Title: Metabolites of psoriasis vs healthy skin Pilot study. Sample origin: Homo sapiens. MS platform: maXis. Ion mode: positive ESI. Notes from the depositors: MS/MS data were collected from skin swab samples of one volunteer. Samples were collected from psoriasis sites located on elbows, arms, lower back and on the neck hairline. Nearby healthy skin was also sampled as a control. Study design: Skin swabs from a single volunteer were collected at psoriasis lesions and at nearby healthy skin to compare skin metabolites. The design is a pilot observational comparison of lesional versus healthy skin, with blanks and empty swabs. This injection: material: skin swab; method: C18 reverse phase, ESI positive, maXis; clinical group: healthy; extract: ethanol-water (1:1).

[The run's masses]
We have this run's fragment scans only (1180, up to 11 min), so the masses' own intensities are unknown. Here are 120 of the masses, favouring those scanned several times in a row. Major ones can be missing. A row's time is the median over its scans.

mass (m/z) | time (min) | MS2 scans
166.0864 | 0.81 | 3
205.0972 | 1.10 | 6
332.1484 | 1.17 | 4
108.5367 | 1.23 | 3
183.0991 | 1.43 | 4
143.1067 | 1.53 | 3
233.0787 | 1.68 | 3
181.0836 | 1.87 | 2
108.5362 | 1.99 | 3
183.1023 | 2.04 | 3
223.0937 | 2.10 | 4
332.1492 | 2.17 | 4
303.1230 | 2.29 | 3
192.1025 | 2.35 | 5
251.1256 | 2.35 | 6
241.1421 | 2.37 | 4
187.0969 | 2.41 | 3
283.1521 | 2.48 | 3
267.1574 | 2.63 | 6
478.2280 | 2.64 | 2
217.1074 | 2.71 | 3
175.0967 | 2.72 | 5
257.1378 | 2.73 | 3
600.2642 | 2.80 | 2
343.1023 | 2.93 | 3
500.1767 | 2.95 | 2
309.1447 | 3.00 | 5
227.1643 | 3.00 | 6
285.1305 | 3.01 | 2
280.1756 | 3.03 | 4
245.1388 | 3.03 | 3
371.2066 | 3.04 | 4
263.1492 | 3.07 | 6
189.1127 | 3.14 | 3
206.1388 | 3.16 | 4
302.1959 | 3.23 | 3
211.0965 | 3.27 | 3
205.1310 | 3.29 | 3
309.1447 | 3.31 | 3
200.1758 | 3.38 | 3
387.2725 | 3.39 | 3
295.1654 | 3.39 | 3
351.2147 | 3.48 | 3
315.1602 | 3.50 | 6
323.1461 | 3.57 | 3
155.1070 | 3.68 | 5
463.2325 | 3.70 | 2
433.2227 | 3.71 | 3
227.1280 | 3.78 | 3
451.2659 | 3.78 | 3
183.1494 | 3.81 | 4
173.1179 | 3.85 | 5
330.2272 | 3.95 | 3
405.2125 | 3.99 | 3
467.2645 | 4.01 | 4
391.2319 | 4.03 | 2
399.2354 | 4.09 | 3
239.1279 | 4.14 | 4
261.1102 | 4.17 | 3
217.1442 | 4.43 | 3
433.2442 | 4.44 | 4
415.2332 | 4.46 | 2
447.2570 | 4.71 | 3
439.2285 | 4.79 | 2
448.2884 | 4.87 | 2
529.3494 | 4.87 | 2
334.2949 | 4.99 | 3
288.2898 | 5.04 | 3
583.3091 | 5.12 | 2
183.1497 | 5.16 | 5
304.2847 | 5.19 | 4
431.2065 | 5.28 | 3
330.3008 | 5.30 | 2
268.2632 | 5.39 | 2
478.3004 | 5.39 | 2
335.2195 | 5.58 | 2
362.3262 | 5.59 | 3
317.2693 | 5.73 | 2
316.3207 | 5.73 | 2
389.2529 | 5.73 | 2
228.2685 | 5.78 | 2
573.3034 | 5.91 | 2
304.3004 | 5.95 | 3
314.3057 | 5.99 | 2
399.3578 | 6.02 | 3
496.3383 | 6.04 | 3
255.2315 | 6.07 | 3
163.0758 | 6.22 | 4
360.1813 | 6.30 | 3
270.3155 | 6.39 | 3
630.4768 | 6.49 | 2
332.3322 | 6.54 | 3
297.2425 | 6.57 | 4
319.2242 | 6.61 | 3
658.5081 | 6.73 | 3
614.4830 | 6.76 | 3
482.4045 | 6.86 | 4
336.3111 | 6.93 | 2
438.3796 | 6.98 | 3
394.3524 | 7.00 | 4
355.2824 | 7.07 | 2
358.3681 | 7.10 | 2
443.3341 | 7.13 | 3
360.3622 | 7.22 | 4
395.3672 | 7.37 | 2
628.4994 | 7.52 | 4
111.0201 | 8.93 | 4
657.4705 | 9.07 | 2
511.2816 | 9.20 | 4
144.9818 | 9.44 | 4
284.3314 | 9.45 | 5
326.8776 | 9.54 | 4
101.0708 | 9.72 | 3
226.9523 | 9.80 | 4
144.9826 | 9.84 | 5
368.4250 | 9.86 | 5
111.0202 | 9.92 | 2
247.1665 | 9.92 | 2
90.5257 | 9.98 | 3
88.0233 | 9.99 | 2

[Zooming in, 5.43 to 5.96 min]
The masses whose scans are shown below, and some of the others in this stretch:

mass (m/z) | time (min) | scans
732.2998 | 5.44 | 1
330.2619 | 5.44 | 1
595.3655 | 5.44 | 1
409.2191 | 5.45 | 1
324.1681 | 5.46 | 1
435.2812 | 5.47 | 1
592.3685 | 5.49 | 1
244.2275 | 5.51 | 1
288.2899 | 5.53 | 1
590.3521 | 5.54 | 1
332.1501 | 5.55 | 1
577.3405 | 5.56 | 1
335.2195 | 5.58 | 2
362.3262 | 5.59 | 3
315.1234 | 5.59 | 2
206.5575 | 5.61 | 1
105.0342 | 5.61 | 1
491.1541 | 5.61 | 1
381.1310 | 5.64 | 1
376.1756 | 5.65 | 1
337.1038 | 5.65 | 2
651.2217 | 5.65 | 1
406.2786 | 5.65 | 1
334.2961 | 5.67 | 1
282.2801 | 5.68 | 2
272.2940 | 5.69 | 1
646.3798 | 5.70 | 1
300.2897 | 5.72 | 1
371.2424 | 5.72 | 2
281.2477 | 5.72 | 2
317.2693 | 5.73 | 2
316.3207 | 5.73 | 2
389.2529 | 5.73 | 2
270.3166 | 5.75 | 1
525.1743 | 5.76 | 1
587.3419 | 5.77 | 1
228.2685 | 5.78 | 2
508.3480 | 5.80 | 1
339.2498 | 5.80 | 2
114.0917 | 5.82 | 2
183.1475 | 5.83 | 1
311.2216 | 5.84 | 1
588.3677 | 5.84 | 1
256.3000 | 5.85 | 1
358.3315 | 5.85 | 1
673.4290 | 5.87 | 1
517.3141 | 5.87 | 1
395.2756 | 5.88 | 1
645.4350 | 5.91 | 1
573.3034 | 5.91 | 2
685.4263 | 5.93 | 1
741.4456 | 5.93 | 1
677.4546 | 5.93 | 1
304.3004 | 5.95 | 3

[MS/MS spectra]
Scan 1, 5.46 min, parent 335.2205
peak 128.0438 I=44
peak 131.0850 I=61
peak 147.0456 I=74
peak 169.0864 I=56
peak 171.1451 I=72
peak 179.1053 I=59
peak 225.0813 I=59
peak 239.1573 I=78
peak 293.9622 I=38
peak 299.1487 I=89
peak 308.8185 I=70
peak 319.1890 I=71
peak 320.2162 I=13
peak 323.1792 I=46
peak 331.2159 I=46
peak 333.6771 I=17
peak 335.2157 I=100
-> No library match. No confident formula. Low-mass fragments fit 169.0864 C9H13O3+, 131.0850 C10H11+.

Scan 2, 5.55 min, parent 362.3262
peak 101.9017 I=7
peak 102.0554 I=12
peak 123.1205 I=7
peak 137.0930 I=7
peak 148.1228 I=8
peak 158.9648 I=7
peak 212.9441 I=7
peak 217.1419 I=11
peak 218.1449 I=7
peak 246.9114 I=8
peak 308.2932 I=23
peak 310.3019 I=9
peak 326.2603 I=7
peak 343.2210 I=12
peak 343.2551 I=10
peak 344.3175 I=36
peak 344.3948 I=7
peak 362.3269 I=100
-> Best ion formula, uncertain: C20H44NO4+.

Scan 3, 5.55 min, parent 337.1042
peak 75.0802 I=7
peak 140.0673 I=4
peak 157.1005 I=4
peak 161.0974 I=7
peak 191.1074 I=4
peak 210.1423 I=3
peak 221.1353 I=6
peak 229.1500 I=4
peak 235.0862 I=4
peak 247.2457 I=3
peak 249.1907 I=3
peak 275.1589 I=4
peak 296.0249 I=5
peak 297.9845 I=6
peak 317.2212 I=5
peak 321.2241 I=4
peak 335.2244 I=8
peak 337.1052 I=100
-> Best ion formula, uncertain: C18H18NaO5+. This ion alone may not settle the call.

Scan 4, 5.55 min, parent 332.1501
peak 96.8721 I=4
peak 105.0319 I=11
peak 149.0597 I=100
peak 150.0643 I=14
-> Ion formula C18H22NO5+; adduct and structure open. A better scan would help confirm this.
Fragment ions: 149.0597: C9H9O2+

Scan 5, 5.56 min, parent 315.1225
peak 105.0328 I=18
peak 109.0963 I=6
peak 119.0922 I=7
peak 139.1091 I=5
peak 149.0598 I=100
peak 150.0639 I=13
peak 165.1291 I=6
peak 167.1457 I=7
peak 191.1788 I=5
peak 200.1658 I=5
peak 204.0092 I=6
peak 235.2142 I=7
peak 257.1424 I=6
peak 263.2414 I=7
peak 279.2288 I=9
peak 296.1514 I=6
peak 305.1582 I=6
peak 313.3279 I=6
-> Ion C18H19O5+, likely [M+H]+ of C18H18O5; structure open.
Fragment ions: 105.0328: C7H5O+; 149.0598: C9H9O2+
Chance of each structure for C18H18O5 [M+H]+: 0.40 Diethylene glycol dibenzoate, O=C(OCCOCCOC(=O)c1ccccc1)c1ccccc1; 0.60 not listed

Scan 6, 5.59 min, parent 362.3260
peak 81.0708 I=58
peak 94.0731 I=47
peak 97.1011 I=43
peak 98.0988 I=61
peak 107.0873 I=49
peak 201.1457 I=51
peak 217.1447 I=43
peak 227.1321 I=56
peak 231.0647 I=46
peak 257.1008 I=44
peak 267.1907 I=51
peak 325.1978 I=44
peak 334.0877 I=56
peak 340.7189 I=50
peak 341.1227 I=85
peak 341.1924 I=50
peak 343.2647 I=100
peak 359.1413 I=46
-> Best ion formula, uncertain: C20H44NO4+. A better scan would help confirm this. Much of the strong signal is not assigned to this ion.

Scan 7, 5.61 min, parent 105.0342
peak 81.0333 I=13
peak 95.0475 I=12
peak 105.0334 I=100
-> Best ion formula, uncertain: C7H5O+. Possibly formed in the source.

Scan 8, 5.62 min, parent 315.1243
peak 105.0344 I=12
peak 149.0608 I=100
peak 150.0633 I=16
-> Ion formula C18H19O5+; adduct and structure open. A better scan would help confirm this.

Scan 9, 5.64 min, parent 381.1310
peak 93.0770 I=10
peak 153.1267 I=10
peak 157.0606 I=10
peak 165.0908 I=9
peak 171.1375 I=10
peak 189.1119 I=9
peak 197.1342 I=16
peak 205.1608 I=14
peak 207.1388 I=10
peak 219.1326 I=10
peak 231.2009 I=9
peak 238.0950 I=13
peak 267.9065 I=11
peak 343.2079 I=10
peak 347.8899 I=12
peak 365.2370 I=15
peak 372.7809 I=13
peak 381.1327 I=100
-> Best ion formula, uncertain: C20H22NaO6+. This ion alone may not settle the call.

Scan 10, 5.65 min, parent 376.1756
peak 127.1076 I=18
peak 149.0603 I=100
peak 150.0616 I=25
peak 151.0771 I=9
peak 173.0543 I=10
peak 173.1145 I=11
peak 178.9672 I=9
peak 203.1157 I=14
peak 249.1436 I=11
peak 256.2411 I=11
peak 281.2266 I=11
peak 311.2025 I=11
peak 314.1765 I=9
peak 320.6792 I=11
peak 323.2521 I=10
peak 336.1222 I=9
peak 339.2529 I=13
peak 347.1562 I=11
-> Best ion formula, uncertain: C20H26NO6+. Much of the strong signal is not assigned to this ion.

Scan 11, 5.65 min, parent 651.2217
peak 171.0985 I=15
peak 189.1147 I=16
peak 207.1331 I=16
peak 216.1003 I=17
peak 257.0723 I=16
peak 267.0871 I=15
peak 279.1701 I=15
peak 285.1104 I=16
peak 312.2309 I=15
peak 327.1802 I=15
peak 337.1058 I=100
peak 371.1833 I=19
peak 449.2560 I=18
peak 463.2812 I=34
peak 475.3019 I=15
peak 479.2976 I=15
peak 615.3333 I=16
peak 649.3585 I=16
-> Elutes with scan 5, and together they fit one molecule, C18H18O5, as [M+H]+ there and [2M+Na]+ here. That would make the ion C36H36NaO10+.

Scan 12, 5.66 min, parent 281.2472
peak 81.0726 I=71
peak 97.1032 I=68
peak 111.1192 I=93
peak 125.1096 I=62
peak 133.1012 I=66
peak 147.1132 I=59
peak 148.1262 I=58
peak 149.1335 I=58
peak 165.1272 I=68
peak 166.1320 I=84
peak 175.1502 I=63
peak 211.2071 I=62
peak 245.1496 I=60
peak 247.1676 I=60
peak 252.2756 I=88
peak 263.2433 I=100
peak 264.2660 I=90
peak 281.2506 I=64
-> Best ion formula, uncertain: C18H33O2+. A better scan would help confirm this. Much of the strong signal is not assigned to this ion.

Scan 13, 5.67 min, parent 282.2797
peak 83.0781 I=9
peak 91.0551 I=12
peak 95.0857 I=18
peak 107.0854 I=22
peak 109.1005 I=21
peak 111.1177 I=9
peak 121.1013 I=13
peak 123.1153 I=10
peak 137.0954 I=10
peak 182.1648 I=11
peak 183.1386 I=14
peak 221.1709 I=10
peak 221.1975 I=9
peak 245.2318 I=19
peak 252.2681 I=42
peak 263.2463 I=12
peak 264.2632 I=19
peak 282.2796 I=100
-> Ion formula C18H36NO+; adduct and structure open.

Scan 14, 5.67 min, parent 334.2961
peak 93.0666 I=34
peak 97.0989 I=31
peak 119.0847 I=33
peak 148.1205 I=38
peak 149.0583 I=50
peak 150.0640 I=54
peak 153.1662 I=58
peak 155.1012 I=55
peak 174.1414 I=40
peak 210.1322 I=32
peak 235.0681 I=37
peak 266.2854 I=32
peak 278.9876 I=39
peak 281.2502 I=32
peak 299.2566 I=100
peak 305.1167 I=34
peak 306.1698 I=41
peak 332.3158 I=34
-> Best ion formula, uncertain: C18H40NO4+. Much of the strong signal is not assigned to this ion.

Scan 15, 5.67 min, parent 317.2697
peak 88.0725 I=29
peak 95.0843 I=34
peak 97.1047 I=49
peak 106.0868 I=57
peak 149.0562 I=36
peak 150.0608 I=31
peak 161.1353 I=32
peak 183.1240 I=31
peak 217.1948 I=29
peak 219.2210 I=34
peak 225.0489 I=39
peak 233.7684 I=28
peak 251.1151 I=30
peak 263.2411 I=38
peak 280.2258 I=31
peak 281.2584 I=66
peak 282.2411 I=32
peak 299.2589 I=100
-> Best ion formula, uncertain: C18H37O4+. Much of the strong signal is not assigned to this ion.

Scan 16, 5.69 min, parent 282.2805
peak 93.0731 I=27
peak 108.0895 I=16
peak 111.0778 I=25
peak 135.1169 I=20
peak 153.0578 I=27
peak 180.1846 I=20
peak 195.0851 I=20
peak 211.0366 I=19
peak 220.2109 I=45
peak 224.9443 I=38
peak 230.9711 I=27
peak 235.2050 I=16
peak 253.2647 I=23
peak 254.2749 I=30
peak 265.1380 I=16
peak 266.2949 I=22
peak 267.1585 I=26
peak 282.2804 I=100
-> Ion formula C18H36NO+; adduct and structure open. A better scan would help confirm this. Much of the strong signal is not assigned to this ion.

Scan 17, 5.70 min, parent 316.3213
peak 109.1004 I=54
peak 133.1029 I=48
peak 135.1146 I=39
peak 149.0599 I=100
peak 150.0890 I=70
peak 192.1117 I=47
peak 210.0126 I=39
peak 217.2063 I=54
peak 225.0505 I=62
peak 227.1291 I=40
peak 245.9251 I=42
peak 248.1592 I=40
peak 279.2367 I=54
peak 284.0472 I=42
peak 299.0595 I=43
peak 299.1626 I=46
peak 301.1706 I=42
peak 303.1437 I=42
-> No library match. No confident formula.

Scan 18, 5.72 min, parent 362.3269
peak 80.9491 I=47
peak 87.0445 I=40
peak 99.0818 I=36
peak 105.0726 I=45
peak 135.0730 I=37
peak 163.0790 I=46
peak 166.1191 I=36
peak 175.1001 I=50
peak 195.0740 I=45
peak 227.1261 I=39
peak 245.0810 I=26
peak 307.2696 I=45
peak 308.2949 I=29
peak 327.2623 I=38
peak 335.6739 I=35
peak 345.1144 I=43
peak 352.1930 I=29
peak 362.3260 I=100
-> Best ion formula, uncertain: C20H44NO4+. Much of the strong signal is not assigned to this ion.

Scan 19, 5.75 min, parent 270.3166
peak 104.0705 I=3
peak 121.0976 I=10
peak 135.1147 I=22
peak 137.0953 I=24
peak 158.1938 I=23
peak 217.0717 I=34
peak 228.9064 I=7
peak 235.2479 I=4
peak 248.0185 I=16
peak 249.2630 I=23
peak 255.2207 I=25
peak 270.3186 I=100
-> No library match. No confident formula.

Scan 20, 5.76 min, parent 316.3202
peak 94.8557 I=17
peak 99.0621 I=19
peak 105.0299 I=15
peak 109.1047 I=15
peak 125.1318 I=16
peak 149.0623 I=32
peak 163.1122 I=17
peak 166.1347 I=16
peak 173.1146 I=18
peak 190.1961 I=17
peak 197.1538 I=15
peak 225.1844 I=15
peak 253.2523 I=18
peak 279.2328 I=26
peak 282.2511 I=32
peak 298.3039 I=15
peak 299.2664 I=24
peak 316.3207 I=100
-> Best ion formula, uncertain: C19H42NO2+. A better scan would help confirm this. Much of the strong signal is not assigned to this ion.

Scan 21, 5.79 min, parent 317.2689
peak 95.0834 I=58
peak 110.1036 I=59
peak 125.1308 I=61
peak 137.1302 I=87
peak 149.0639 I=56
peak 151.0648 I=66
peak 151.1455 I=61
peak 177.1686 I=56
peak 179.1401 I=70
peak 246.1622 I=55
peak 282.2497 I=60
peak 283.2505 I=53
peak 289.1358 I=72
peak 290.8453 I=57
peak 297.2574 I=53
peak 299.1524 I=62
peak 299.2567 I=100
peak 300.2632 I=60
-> Ion formula C18H37O4+; adduct and structure open. Much of the strong signal is not assigned to this ion.

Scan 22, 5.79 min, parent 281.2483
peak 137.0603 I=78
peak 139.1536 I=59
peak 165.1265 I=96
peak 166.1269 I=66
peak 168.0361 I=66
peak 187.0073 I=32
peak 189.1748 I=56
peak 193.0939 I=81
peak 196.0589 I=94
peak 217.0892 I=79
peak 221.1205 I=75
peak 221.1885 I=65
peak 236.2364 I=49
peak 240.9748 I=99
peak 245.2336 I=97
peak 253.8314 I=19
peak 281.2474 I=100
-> Best ion formula, uncertain: C18H33O2+. A better scan would help confirm this. Much of the strong signal is not assigned to this ion.

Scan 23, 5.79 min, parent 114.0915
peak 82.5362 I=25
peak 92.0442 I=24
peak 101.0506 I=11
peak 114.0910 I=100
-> Ion formula C6H12NO+; adduct and structure open. A better scan would help confirm this.

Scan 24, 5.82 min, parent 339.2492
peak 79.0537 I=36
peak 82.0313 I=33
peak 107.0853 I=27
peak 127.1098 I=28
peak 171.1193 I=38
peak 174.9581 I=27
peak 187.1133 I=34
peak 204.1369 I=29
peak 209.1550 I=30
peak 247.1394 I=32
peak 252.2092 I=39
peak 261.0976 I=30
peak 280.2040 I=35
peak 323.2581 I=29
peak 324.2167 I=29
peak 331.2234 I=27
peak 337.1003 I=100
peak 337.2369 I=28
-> Best ion formula, uncertain: C18H36NaO4+. This ion alone may not settle the call. Much of the strong signal is not assigned to this ion.

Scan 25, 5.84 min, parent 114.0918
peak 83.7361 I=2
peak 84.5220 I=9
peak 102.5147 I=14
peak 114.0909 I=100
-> Best ion formula, uncertain: C6H12NO+. A better scan would help confirm this.

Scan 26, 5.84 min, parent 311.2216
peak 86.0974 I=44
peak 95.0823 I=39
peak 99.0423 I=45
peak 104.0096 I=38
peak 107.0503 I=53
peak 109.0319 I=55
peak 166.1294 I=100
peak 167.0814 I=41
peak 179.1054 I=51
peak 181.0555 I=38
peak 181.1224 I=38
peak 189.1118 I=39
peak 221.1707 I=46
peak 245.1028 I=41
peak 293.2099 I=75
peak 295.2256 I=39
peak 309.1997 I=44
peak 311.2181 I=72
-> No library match. No confident formula. Losses from the precursor: H2O to 293.2099.

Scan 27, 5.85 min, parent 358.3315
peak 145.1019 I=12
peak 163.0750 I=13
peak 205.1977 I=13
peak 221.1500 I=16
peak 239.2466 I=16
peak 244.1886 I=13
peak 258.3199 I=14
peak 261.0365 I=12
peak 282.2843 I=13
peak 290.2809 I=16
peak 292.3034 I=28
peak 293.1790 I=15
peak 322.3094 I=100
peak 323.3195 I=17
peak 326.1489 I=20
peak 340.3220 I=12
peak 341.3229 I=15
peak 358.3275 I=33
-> Best ion formula, uncertain: C21H44NO3+. Much of the strong signal is not assigned to this ion.

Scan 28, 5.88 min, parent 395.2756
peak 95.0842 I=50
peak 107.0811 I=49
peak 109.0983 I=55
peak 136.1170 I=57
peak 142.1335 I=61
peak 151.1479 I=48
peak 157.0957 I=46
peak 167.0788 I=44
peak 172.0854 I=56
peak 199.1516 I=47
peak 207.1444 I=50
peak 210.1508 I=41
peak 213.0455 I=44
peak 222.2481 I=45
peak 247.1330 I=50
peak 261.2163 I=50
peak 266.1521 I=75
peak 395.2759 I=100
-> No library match. No confident formula. Low-mass fragments fit 151.1479 C11H19+, 142.1335 C7H16N3+, 107.0811 C3H11N2O2+.

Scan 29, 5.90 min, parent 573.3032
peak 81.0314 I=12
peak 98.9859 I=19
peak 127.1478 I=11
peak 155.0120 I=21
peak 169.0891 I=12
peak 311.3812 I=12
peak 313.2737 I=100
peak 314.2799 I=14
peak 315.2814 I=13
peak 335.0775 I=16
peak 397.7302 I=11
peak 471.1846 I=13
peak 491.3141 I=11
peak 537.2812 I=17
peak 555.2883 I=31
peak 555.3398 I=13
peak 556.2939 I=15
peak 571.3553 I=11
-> A weak lead: LPI 16:0, C25H49O12P, [M+H]+.

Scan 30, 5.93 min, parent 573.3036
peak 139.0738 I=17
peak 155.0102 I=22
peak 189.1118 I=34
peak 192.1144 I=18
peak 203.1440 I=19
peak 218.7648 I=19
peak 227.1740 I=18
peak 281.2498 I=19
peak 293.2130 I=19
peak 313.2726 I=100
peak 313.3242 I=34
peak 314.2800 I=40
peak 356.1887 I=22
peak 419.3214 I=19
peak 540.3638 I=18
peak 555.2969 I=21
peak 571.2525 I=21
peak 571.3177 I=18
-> A weak lead: LPI 16:0, C25H49O12P, [M+H]+.

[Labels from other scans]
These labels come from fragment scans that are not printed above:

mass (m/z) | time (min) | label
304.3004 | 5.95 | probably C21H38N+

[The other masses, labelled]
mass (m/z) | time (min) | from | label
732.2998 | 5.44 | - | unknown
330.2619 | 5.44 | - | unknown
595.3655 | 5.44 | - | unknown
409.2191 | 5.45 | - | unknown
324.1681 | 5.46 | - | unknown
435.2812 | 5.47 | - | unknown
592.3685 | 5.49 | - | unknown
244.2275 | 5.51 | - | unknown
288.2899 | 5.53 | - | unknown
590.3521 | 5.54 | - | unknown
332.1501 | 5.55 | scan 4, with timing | probably [M+NH4]+ of the molecule that gives 315.1234 (C18H18O5)
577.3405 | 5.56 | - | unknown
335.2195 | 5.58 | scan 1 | unknown
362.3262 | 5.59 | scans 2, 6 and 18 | tentatively C20H44NO4+
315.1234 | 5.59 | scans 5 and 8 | probably C18H18O5 [M+H]+
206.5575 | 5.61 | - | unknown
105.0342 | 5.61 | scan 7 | tentatively C7H5O+
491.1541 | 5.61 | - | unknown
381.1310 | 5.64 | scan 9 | tentatively C20H22NaO6+
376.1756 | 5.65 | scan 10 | tentatively C20H26NO6+ (the spectrum may be mixed)
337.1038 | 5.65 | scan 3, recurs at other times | tentatively C18H18NaO5+ (perhaps background, or a peak's tail)
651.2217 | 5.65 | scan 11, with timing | probably [2M+Na]+ of the molecule that gives 315.1234 (C18H18O5)
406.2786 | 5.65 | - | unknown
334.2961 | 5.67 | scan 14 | tentatively C18H40NO4+ (the spectrum may be mixed)
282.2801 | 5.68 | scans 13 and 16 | probably C18H36NO+
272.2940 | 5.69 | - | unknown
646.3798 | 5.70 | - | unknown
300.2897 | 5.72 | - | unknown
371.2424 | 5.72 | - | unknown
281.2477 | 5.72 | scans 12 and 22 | tentatively C18H33O2+ (the spectrum may be mixed)
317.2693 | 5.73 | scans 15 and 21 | tentatively C18H37O4+ (the spectrum may be mixed)
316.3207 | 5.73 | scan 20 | tentatively C19H42NO2+ (the spectrum may be mixed)
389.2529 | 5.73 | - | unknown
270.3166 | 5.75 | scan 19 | unknown
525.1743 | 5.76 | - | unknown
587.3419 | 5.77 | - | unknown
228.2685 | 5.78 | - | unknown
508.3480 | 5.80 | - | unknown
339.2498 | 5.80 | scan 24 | tentatively C18H36NaO4+ (the spectrum may be mixed)
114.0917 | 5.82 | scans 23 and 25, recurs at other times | probably C6H12NO+ (perhaps background, or a peak's tail)
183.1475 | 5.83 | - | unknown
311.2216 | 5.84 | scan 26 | unknown
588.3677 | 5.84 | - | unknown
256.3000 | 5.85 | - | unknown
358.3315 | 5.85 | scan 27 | tentatively C21H44NO3+ (the spectrum may be mixed)
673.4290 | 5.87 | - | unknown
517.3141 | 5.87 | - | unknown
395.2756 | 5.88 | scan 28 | unknown
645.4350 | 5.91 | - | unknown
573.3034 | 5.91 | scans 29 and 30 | tentatively LPI 16:0, C25H49O12P [M+H]+
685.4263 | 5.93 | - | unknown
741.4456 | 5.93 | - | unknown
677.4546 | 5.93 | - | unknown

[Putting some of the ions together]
- At 5.59 min, 3 masses probably come from one molecule, C18H18O5: 315.1234 [M+H]+, 332.1501 [M+NH4]+ and 651.2217 [2M+Na]+.